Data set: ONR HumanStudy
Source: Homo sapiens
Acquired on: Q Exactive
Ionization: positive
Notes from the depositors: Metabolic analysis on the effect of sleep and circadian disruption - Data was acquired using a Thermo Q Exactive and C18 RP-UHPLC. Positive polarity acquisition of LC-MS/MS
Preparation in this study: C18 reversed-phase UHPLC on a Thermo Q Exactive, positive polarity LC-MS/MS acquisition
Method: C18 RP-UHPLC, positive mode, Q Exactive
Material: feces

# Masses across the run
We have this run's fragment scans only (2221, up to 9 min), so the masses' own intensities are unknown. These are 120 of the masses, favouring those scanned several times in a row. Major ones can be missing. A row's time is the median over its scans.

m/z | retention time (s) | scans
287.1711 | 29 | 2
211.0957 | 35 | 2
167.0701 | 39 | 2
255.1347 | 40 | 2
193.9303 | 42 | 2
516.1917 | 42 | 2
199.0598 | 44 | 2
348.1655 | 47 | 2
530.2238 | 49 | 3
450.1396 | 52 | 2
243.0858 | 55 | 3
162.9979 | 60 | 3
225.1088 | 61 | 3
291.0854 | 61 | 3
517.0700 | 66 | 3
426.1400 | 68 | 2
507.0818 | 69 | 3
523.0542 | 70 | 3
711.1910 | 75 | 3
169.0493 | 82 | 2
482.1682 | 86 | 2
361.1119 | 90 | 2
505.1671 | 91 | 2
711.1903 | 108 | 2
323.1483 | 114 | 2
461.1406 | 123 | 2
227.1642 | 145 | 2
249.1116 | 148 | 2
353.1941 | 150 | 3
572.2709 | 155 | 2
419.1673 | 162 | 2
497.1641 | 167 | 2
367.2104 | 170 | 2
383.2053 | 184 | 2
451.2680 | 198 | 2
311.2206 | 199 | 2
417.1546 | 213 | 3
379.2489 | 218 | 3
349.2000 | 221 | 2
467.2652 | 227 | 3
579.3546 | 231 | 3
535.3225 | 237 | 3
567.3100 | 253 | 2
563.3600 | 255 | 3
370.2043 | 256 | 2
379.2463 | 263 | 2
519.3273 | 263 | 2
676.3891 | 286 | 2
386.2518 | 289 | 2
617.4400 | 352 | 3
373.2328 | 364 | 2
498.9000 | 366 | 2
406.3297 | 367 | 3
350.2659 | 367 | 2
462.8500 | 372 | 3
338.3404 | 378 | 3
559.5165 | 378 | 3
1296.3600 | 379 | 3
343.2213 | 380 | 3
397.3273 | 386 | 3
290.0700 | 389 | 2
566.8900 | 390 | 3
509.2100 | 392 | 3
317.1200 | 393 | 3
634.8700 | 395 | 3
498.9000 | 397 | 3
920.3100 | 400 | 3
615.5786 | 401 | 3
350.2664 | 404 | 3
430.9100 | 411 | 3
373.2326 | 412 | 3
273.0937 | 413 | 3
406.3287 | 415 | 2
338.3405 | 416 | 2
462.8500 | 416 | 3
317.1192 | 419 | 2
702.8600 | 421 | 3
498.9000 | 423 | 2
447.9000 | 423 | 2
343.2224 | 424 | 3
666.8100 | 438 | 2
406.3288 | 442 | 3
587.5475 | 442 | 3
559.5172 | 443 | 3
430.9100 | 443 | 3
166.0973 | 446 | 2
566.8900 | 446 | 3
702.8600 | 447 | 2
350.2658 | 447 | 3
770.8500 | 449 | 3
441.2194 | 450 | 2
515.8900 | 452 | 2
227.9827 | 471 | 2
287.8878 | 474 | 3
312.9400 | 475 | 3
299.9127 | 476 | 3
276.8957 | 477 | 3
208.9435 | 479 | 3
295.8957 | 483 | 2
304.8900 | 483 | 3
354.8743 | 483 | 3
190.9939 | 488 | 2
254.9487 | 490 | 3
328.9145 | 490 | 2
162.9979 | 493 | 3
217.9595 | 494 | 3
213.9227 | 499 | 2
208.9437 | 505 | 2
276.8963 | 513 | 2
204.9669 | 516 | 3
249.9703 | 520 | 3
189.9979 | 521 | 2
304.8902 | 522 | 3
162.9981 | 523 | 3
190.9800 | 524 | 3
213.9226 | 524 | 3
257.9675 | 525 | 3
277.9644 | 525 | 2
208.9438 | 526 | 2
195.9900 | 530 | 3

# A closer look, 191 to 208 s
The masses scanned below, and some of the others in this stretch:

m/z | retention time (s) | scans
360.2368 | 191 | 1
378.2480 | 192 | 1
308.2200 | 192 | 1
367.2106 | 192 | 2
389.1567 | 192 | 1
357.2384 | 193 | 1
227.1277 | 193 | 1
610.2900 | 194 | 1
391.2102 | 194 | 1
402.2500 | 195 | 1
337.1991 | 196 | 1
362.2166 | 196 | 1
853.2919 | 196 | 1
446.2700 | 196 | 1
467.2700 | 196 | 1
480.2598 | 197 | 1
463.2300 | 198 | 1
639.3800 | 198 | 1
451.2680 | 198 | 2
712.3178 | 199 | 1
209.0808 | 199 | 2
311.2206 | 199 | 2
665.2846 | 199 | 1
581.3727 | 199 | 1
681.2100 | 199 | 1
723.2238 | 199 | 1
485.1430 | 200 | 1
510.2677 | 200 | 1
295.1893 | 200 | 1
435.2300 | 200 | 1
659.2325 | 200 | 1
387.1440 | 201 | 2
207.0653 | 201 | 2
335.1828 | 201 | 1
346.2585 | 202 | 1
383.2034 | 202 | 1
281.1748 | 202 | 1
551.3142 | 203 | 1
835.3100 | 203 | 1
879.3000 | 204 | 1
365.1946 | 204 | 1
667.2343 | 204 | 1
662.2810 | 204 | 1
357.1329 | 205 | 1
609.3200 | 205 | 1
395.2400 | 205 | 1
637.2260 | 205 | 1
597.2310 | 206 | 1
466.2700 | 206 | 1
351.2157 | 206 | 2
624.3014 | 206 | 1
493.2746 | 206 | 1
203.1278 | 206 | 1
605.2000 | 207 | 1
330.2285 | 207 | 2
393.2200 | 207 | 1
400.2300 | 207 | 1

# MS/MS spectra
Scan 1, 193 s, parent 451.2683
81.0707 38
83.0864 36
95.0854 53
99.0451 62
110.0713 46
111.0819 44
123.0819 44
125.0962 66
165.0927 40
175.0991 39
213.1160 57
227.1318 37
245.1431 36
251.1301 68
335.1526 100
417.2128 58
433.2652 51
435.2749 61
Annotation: Fragments with one fitting formula: 123.0819 C8H11O+, 111.0819 C7H11O+, 99.0451 C5H7O2+, 83.0864 C6H11+, 81.0707 C6H9+. No confident formula. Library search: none.

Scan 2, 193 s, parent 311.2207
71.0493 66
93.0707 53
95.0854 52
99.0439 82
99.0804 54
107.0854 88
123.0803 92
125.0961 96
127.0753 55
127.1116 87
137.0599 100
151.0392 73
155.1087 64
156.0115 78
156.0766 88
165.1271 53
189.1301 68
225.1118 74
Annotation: The ion is C18H31O4+. Estimated probability 1.00.
Assigned peaks: 71.0493 = C4H7O+ | 93.0707 = C7H9+ | 95.0854 = C7H11+ | 99.0439 = C5H7O2+ | 99.0804 = C6H11O+ | 107.0854 = C8H11+ | 123.0803 = C8H11O+ | 125.0961 = C8H13O+ | 127.0753 = C7H11O2+ | 127.1116 = C8H15O+ | 137.0599 = C8H9O2+ | 151.0392 = C8H7O3+ | 165.1271 = C11H17O+ | 225.1118 = C12H17O4+

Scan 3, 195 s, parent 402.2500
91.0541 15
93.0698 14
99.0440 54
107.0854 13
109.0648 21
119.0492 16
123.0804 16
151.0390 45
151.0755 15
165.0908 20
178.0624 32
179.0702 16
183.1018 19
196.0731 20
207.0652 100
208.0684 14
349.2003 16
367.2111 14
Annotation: C20H36NO7+; most likely C20H32O7 as [M+NH4]+. No structure assigned. Estimated probability 0.94.
Assigned peaks: 91.0541 = C7H7+ | 93.0698 = C7H9+ | 99.0440 = C5H7O2+ | 107.0854 = C8H11+ | 109.0648 = C7H9O+ | 119.0492 = C8H7O+ | 123.0804 = C8H11O+ | 151.0390 = C8H7O3+ | 151.0755 = C9H11O2+ | 165.0908 = C10H13O2+ | 179.0702 = C10H11O3+ | 183.1018 = C10H15O3+ | 207.0652 = C11H11O4+ | 349.2003 = C20H29O5+ | 367.2111 = C20H31O6+

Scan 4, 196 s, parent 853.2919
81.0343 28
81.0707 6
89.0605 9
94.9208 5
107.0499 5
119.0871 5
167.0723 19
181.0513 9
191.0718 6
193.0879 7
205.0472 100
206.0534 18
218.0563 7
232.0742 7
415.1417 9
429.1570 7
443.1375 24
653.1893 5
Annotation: Fragments with one fitting formula: 89.0605 C4H9O2+, 81.0707 C6H9+. No confident formula. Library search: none.

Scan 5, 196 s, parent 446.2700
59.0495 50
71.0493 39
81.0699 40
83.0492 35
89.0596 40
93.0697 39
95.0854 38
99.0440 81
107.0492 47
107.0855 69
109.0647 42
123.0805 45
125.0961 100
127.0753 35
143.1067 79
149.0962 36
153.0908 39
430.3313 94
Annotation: The ion is C22H40NO8+. Estimated probability 0.93.
Assigned peaks: 59.0495 = C3H7O+ | 71.0493 = C4H7O+ | 81.0699 = C6H9+ | 83.0492 = C5H7O+ | 89.0596 = C4H9O2+ | 93.0697 = C7H9+ | 95.0854 = C7H11+ | 99.0440 = C5H7O2+ | 107.0492 = C7H7O+ | 107.0855 = C8H11+ | 109.0647 = C7H9O+ | 123.0805 = C8H11O+ | 125.0961 = C8H13O+ | 127.0753 = C7H11O2+ | 143.1067 = C8H15O2+ | 149.0962 = C10H13O+ | 153.0908 = C9H13O2+

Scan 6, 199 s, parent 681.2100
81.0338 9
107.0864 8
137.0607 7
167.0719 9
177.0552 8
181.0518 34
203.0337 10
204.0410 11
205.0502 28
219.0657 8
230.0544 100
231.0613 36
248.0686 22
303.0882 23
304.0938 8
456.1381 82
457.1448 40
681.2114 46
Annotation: C33H38NaO14+; most likely C33H38O14 as [M+Na]+. No structure assigned. Estimated probability 0.93.
Assigned peaks: 81.0338 = C5H5O+ | 107.0864 = C8H11+ | 137.0607 = C8H9O2+ | 177.0552 = C10H9O3+ | 203.0337 = C11H7O4+ | 205.0502 = C11H9O4+ | 219.0657 = C12H11O4+ | 231.0613 = C11H12NaO4+ | 303.0882 = C16H15O6+ | 457.1448 = C22H26NaO9+ | 681.2114 = C33H38NaO14+ precursor

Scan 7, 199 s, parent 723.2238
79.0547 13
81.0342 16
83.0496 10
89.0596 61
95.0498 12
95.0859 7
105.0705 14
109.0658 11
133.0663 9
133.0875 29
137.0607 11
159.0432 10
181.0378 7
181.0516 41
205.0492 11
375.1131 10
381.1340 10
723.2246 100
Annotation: Fragments with one fitting formula: 109.0658 C7H9O+, 105.0705 C8H9+, 95.0859 C7H11+, 89.0596 C4H9O2+, 79.0547 C6H7+. Often a marker: 89.0596 (polyethylene glycol unit); isomers are possible. No confident formula. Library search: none.

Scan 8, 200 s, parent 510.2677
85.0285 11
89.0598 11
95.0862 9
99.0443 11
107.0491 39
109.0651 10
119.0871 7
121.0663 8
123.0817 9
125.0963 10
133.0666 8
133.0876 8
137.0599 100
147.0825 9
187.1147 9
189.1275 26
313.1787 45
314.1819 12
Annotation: C26H40NO9+; most likely C26H36O9 as [M+NH4]+. No structure assigned. Estimated probability 0.93.
Assigned peaks: 85.0285 = C4H5O2+ | 89.0598 = C4H9O2+ | 95.0862 = C7H11+ | 99.0443 = C5H7O2+ | 107.0491 = C7H7O+ | 109.0651 = C7H9O+ | 121.0663 = C8H9O+ | 123.0817 = C8H11O+ | 125.0963 = C8H13O+ | 137.0599 = C8H9O2+ | 189.1275 = C13H17O+ | 313.1787 = C20H25O3+

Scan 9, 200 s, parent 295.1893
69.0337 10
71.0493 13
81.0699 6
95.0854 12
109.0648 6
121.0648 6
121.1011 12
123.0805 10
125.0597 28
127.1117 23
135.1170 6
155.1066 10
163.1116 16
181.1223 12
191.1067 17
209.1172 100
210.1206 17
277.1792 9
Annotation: C17H27O4+; most likely C17H26O4 as [M+H]+. No structure assigned. Estimated probability 0.88.
Assigned peaks: 69.0337 = C4H5O+ | 71.0493 = C4H7O+ | 81.0699 = C6H9+ | 95.0854 = C7H11+ | 109.0648 = C7H9O+ | 121.0648 = C8H9O+ | 121.1011 = C9H13+ | 123.0805 = C8H11O+ | 125.0597 = C7H9O2+ | 127.1117 = C8H15O+ | 135.1170 = C10H15+ | 155.1066 = C9H15O2+ | 163.1116 = C11H15O+ | 181.1223 = C11H17O2+ | 191.1067 = C12H15O2+ | 209.1172 = C12H17O3+ | 277.1792 = C17H25O3+

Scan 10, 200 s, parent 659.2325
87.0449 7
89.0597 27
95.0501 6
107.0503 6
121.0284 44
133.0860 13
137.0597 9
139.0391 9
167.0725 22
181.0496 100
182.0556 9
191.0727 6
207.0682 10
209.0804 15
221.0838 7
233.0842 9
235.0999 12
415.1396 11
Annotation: Elutes with scan 6, and the two masses fit one molecule, C33H38O14, as [M+Na]+ there and [M+H]+ here. So this ion is probably C33H39O14+.
Assigned peaks: 87.0449 = C4H7O2+ | 89.0597 = C4H9O2+ | 95.0501 = C6H7O+ | 107.0503 = C7H7O+ | 121.0284 = C7H5O2+ | 133.0860 = C6H13O3+ | 137.0597 = C8H9O2+ | 139.0391 = C7H7O3+ | 181.0496 = C9H9O4+ | 209.0804 = C11H13O4+ | 415.1396 = C22H23O8+

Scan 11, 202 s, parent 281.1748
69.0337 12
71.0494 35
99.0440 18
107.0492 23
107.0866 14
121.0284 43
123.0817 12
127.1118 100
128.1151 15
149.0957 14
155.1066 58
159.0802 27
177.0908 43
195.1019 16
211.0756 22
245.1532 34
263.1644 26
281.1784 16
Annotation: The ion is C16H25O4+. Estimated probability 0.99.
Assigned peaks: 69.0337 = C4H5O+ | 71.0494 = C4H7O+ | 99.0440 = C5H7O2+ | 107.0492 = C7H7O+ | 107.0866 = C8H11+ | 121.0284 = C7H5O2+ | 123.0817 = C8H11O+ | 127.1118 = C8H15O+ | 149.0957 = C10H13O+ | 155.1066 = C9H15O2+ | 177.0908 = C11H13O2+ | 195.1019 = C11H15O3+ | 245.1532 = C16H21O2+ | 263.1644 = C16H23O3+

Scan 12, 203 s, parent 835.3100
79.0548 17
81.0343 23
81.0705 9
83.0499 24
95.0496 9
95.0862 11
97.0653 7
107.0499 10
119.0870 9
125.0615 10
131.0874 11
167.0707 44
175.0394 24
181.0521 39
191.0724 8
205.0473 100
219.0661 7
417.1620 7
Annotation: Fragments with one fitting formula: 95.0862 C7H11+, 81.0705 C6H9+, 79.0548 C6H7+. No confident formula. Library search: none.

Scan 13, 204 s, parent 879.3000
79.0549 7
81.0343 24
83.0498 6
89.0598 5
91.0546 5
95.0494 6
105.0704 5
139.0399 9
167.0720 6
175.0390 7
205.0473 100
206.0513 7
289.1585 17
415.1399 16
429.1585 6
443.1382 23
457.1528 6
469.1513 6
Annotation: Fragments with one fitting formula: 105.0704 C8H9+, 91.0546 C7H7+, 89.0598 C4H9O2+, 79.0549 C6H7+. No confident formula. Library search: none.

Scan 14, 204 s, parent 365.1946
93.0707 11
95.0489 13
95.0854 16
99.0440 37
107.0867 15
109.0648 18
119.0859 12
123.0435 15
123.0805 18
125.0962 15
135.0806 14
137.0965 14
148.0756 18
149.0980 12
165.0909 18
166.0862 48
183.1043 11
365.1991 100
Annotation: Tentative composition C20H29O6+. This scan alone may not settle the call. Estimated probability 0.72.
Assigned peaks: 93.0707 = C7H9+ | 95.0489 = C6H7O+ | 95.0854 = C7H11+ | 99.0440 = C5H7O2+ | 107.0867 = C8H11+ | 109.0648 = C7H9O+ | 119.0859 = C9H11+ | 123.0435 = C7H7O2+ | 123.0805 = C8H11O+ | 125.0962 = C8H13O+ | 135.0806 = C9H11O+ | 137.0965 = C9H13O+ | 165.0909 = C10H13O2+ | 365.1991 = C20H29O6+ precursor

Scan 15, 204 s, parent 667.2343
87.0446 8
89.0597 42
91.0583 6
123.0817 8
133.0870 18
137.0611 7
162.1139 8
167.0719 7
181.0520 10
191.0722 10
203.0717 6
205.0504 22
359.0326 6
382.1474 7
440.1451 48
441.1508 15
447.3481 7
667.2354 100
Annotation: Tentative composition C33H40NaO13+. This scan alone may not settle the call. Estimated probability 0.73.
Assigned peaks: 87.0446 = C4H7O2+ | 89.0597 = C4H9O2+ | 123.0817 = C8H11O+ | 133.0870 = C6H13O3+ | 137.0611 = C8H9O2+ | 203.0717 = C12H11O3+ | 205.0504 = C11H9O4+ | 667.2354 = C33H40NaO13+ precursor
Candidates for C33H40O13 [M+Na]+, with the chance of each: COc1cc(C2OCC3C(c4cc(OC)c(OC(CO)C(O)c5ccc(OC)c(O)c5OC)c(OC)c4)OCC23)cc(OC)c1O, p=0.24 | COc1cc(C(O)C(CO)Oc2c(OC)cc(C3OCC4C(c5cc(OC)c(O)c(OC)c5)OCC34)cc2OC)cc(OC)c1O, p=0.13 | not listed, p=0.63

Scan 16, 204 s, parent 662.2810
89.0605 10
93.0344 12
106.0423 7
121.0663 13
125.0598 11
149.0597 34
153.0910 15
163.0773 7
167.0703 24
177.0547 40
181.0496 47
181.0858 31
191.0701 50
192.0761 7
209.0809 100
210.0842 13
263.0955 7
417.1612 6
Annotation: C33H44NO13+; most likely C33H40O13 as [M+NH4]+. No structure assigned. Estimated probability 0.99.
Assigned peaks: 89.0605 = C4H9O2+ | 93.0344 = C6H5O+ | 121.0663 = C8H9O+ | 125.0598 = C7H9O2+ | 149.0597 = C9H9O2+ | 153.0910 = C9H13O2+ | 167.0703 = C9H11O3+ | 177.0547 = C10H9O3+ | 181.0496 = C9H9O4+ | 181.0858 = C10H13O3+ | 191.0701 = C11H11O3+ | 209.0809 = C11H13O4+ | 417.1612 = C15H29O13+

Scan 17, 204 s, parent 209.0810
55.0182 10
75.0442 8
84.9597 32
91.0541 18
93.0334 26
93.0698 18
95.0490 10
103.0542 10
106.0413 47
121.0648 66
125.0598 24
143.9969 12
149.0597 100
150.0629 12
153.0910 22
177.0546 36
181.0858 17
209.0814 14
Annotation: The ion is C11H13O4+. Estimated probability 1.00.
Assigned peaks: 55.0182 = C3H3O+ | 75.0442 = C3H7O2+ | 91.0541 = C7H7+ | 93.0334 = C6H5O+ | 93.0698 = C7H9+ | 95.0490 = C6H7O+ | 103.0542 = C8H7+ | 121.0648 = C8H9O+ | 125.0598 = C7H9O2+ | 149.0597 = C9H9O2+ | 153.0910 = C9H13O2+ | 177.0546 = C10H9O3+ | 181.0858 = C10H13O3+ | 209.0814 = C11H13O4+ precursor

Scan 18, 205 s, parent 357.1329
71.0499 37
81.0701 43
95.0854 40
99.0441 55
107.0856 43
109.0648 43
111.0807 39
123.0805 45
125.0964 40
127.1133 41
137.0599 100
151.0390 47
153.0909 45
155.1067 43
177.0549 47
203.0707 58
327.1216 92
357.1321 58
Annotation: C20H21O6+; most likely C20H20O6 as [M+H]+. No structure assigned. This scan alone may not settle the call. Estimated probability 0.72.
Assigned peaks: 71.0499 = C4H7O+ | 81.0701 = C6H9+ | 95.0854 = C7H11+ | 99.0441 = C5H7O2+ | 107.0856 = C8H11+ | 109.0648 = C7H9O+ | 111.0807 = C7H11O+ | 123.0805 = C8H11O+ | 125.0964 = C8H13O+ | 137.0599 = C8H9O2+ | 151.0390 = C8H7O3+ | 153.0909 = C9H13O2+ | 155.1067 = C9H15O2+ | 177.0549 = C10H9O3+ | 203.0707 = C12H11O3+ | 327.1216 = C19H19O5+ | 357.1321 = C20H21O6+ precursor
Candidates for C20H20O6 [M+H]+, with the chance of each: Balanophonin, COc1cc(C2Oc3c(OC)cc(C=CC=O)cc3C2CO)ccc1O, p=0.12 | not listed, p=0.88

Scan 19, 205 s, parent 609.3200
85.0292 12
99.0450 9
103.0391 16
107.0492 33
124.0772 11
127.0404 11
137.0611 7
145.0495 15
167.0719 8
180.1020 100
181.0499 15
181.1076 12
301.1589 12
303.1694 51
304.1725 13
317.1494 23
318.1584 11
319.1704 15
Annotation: Fragments with one fitting formula: 124.0772 C7H10NO+, 103.0391 C4H7O3+, 99.0450 C5H7O2+, 85.0292 C4H5O2+. No confident formula. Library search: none.

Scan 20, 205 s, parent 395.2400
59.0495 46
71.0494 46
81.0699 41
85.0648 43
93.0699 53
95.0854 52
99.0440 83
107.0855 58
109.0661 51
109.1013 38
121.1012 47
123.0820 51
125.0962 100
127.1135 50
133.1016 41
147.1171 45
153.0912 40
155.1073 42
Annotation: Tentative composition C22H35O6+. Estimated probability 0.67.
Assigned peaks: 59.0495 = C3H7O+ | 71.0494 = C4H7O+ | 81.0699 = C6H9+ | 85.0648 = C5H9O+ | 93.0699 = C7H9+ | 95.0854 = C7H11+ | 99.0440 = C5H7O2+ | 107.0855 = C8H11+ | 109.0661 = C7H9O+ | 109.1013 = C8H13+ | 121.1012 = C9H13+ | 125.0962 = C8H13O+ | 133.1016 = C10H13+ | 147.1171 = C11H15+ | 153.0912 = C9H13O2+ | 155.1073 = C9H15O2+
Candidates for C22H34O6 [M+H]+, with the chance of each: CC1(C)OC2(CCC(C)(C3CCC(C4(C)CCC(=O)O4)O3)O2)C2(C)CCC1O2, p=0.23 | not listed, p=0.77

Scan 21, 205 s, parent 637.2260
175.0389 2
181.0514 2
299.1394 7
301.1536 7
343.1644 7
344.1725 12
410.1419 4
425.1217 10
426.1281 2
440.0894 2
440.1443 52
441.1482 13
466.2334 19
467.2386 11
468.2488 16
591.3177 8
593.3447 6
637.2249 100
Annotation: Tentative composition C32H38NaO12+. Estimated probability 0.82.
Assigned peaks: 299.1394 = C20H20NaO+ | 301.1536 = C20H22NaO+ | 343.1644 = C22H24NaO2+ | 637.2249 = C32H38NaO12+ precursor
Candidates for C32H38O12 [M+Na]+, with the chance of each: buddlenol C, COc1cc(C(O)C(CO)Oc2c(OC)cc(C3OCC4C(c5cc(OC)c(O)c(OC)c5)OCC34)cc2OC)ccc1O, p=0.19 | COc1cc(C(O)C(CO)Oc2c(OC)cc(C3OC(c4cc(OC)c(O)c(OC)c4)C4COCC34)cc2OC)ccc1O, p=0.12 | COc1ccc(C(O)C(CO)Oc2c(OC)cc(C3OCC4C(c5cc(OC)c(O)c(OC)c5)OCC34)cc2OC)cc1O, p=0.11 | COc1cc(C(O)C(OC)Oc2c(OC)cc(C3OCC4C(c5cc(OC)c(O)c(OC)c5)OCC34)cc2OC)ccc1O, p=0.06 | COc1cc(C2OCC3C(c4cc(OC)c(OC(CO)C(O)c5cccc(O)c5OC)c(OC)c4)OCC23)cc(OC)c1O, p=0.06 | not listed, p=0.46

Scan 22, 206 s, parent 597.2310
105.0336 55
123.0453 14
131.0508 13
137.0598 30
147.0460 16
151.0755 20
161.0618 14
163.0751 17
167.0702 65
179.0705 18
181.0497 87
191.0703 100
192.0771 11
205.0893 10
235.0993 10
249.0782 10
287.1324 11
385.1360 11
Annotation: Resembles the [M+H]+ spectrum of HDPP-syringaresinol (COc1cc(C(=O)C(CO)Oc2c(OC)cc(C3OCC4C(c5cc(OC)c(O)c(OC)c5)OCC34)cc2OC)cc(OC)c1O, m/z 643.2385); the precursor differs by -CH2O2. (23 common, 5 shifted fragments) Likely C32H36O11, observed as [M+H]+. The formula is firmer than the structure.
Assigned peaks: 105.0336 = C7H5O+ | 123.0453 = C7H7O2+ | 137.0598 = C8H9O2+ | 163.0751 = C10H11O2+ | 167.0702 = C9H11O3+ | 179.0705 = C10H11O3+ | 181.0497 = C9H9O4+ | 191.0703 = C11H11O3+

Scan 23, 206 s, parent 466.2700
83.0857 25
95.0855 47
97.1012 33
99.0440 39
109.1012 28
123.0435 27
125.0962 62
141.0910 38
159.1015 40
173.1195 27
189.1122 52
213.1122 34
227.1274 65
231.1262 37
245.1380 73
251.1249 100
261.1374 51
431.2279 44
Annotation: Fragments with one fitting formula: 109.1012 C8H13+, 97.1012 C7H13+, 95.0855 C7H11+, 83.0857 C6H11+. Candidate ion formulas, none certain: C27H36N3O4+, score 0.27. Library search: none.

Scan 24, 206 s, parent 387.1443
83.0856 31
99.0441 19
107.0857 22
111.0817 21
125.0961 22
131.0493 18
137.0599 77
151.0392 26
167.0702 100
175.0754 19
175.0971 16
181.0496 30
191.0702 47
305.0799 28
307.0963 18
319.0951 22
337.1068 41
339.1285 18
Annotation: The ion is C21H23O7+. Estimated probability 1.00.
Assigned peaks: 83.0856 = C6H11+ | 99.0441 = C5H7O2+ | 107.0857 = C8H11+ | 111.0817 = C7H11O+ | 125.0961 = C8H13O+ | 131.0493 = C9H7O+ | 137.0599 = C8H9O2+ | 151.0392 = C8H7O3+ | 167.0702 = C9H11O3+ | 175.0754 = C11H11O2+ | 175.0971 = C8H15O4+ | 181.0496 = C9H9O4+ | 191.0702 = C11H11O3+ | 305.0799 = C19H13O4+ | 307.0963 = C19H15O4+ | 319.0951 = C20H15O4+ | 337.1068 = C20H17O5+

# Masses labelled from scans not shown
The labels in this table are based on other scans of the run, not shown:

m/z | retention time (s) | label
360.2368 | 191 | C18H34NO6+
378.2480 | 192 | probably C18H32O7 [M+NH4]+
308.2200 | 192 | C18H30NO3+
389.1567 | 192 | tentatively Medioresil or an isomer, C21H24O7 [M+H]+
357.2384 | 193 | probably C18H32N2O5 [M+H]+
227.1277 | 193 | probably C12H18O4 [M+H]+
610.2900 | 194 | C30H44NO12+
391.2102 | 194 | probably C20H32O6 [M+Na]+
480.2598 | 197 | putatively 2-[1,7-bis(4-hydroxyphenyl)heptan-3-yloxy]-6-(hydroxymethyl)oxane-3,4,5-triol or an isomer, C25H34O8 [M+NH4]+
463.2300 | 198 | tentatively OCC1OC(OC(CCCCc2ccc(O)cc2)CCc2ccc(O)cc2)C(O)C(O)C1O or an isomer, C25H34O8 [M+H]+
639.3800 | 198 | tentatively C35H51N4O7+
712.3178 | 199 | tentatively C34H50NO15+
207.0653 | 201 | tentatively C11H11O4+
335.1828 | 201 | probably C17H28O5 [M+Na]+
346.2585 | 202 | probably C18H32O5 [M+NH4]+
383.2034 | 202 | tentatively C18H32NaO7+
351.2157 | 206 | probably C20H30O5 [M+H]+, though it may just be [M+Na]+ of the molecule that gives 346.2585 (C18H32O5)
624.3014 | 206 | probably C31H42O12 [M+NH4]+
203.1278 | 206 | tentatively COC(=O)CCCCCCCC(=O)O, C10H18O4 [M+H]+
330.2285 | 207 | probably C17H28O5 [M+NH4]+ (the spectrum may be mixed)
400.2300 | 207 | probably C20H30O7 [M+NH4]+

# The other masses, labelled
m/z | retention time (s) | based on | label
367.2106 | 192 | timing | probably [M+H-H2O]+ of the molecule that gives 402.2500 (C20H32O7)
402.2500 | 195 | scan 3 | probably C20H32O7 [M+NH4]+
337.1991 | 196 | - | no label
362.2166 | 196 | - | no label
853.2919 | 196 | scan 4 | no label
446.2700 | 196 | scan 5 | C22H40NO8+
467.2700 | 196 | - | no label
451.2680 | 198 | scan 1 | no label
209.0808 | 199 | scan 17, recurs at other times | C11H13O4+ (perhaps background, or a peak's tail)
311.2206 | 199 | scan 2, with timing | probably [M+H-H2O]+ of the molecule that gives 346.2585 (C18H32O5)
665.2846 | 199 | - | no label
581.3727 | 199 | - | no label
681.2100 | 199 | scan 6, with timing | probably [M+Na]+ of the molecule that gives 659.2325 (C33H38O14)
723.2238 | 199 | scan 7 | no label
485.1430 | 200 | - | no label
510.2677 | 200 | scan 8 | probably C26H36O9 [M+NH4]+
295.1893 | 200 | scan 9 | probably C17H26O4 [M+H]+
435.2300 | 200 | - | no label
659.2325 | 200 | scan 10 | probably C33H38O14 [M+H]+
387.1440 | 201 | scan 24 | C21H23O7+
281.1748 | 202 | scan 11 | C16H25O4+
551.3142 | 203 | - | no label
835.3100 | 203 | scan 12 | no label
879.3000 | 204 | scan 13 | no label
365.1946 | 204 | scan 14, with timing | probably [M+H-H2O]+ of the molecule that gives 400.2300 (C20H30O7)
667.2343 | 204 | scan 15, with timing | probably [M+Na]+ of the molecule that gives 662.2810 (C33H40O13)
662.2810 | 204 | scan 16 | probably C33H40O13 [M+NH4]+
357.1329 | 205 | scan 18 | probably C20H20O6 [M+H]+
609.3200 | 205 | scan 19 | no label
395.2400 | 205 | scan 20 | tentatively C22H35O6+
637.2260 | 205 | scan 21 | tentatively C32H38NaO12+
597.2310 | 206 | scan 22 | probably C32H36O11 [M+H]+
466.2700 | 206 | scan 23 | no label
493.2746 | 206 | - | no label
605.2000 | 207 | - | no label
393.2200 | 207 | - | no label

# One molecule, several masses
- At 195 s, 2 masses probably come from one molecule, C20H32O7: 402.2500 [M+NH4]+ and 367.2106 [M+H-H2O]+.
- At 200 s, 2 masses probably come from one molecule, C33H38O14: 659.2325 [M+H]+ and 681.2100 [M+Na]+.
- At 202 s, 2 masses probably come from one molecule, C18H32O5: 346.2585 [M+NH4]+ and 311.2206 [M+H-H2O]+.
- At 204 s, 2 masses probably come from one molecule, C33H40O13: 662.2810 [M+NH4]+ and 667.2343 [M+Na]+.
- At 207 s, 2 masses probably come from one molecule, C20H30O7: 400.2300 [M+NH4]+ and 365.1946 [M+H-H2O]+.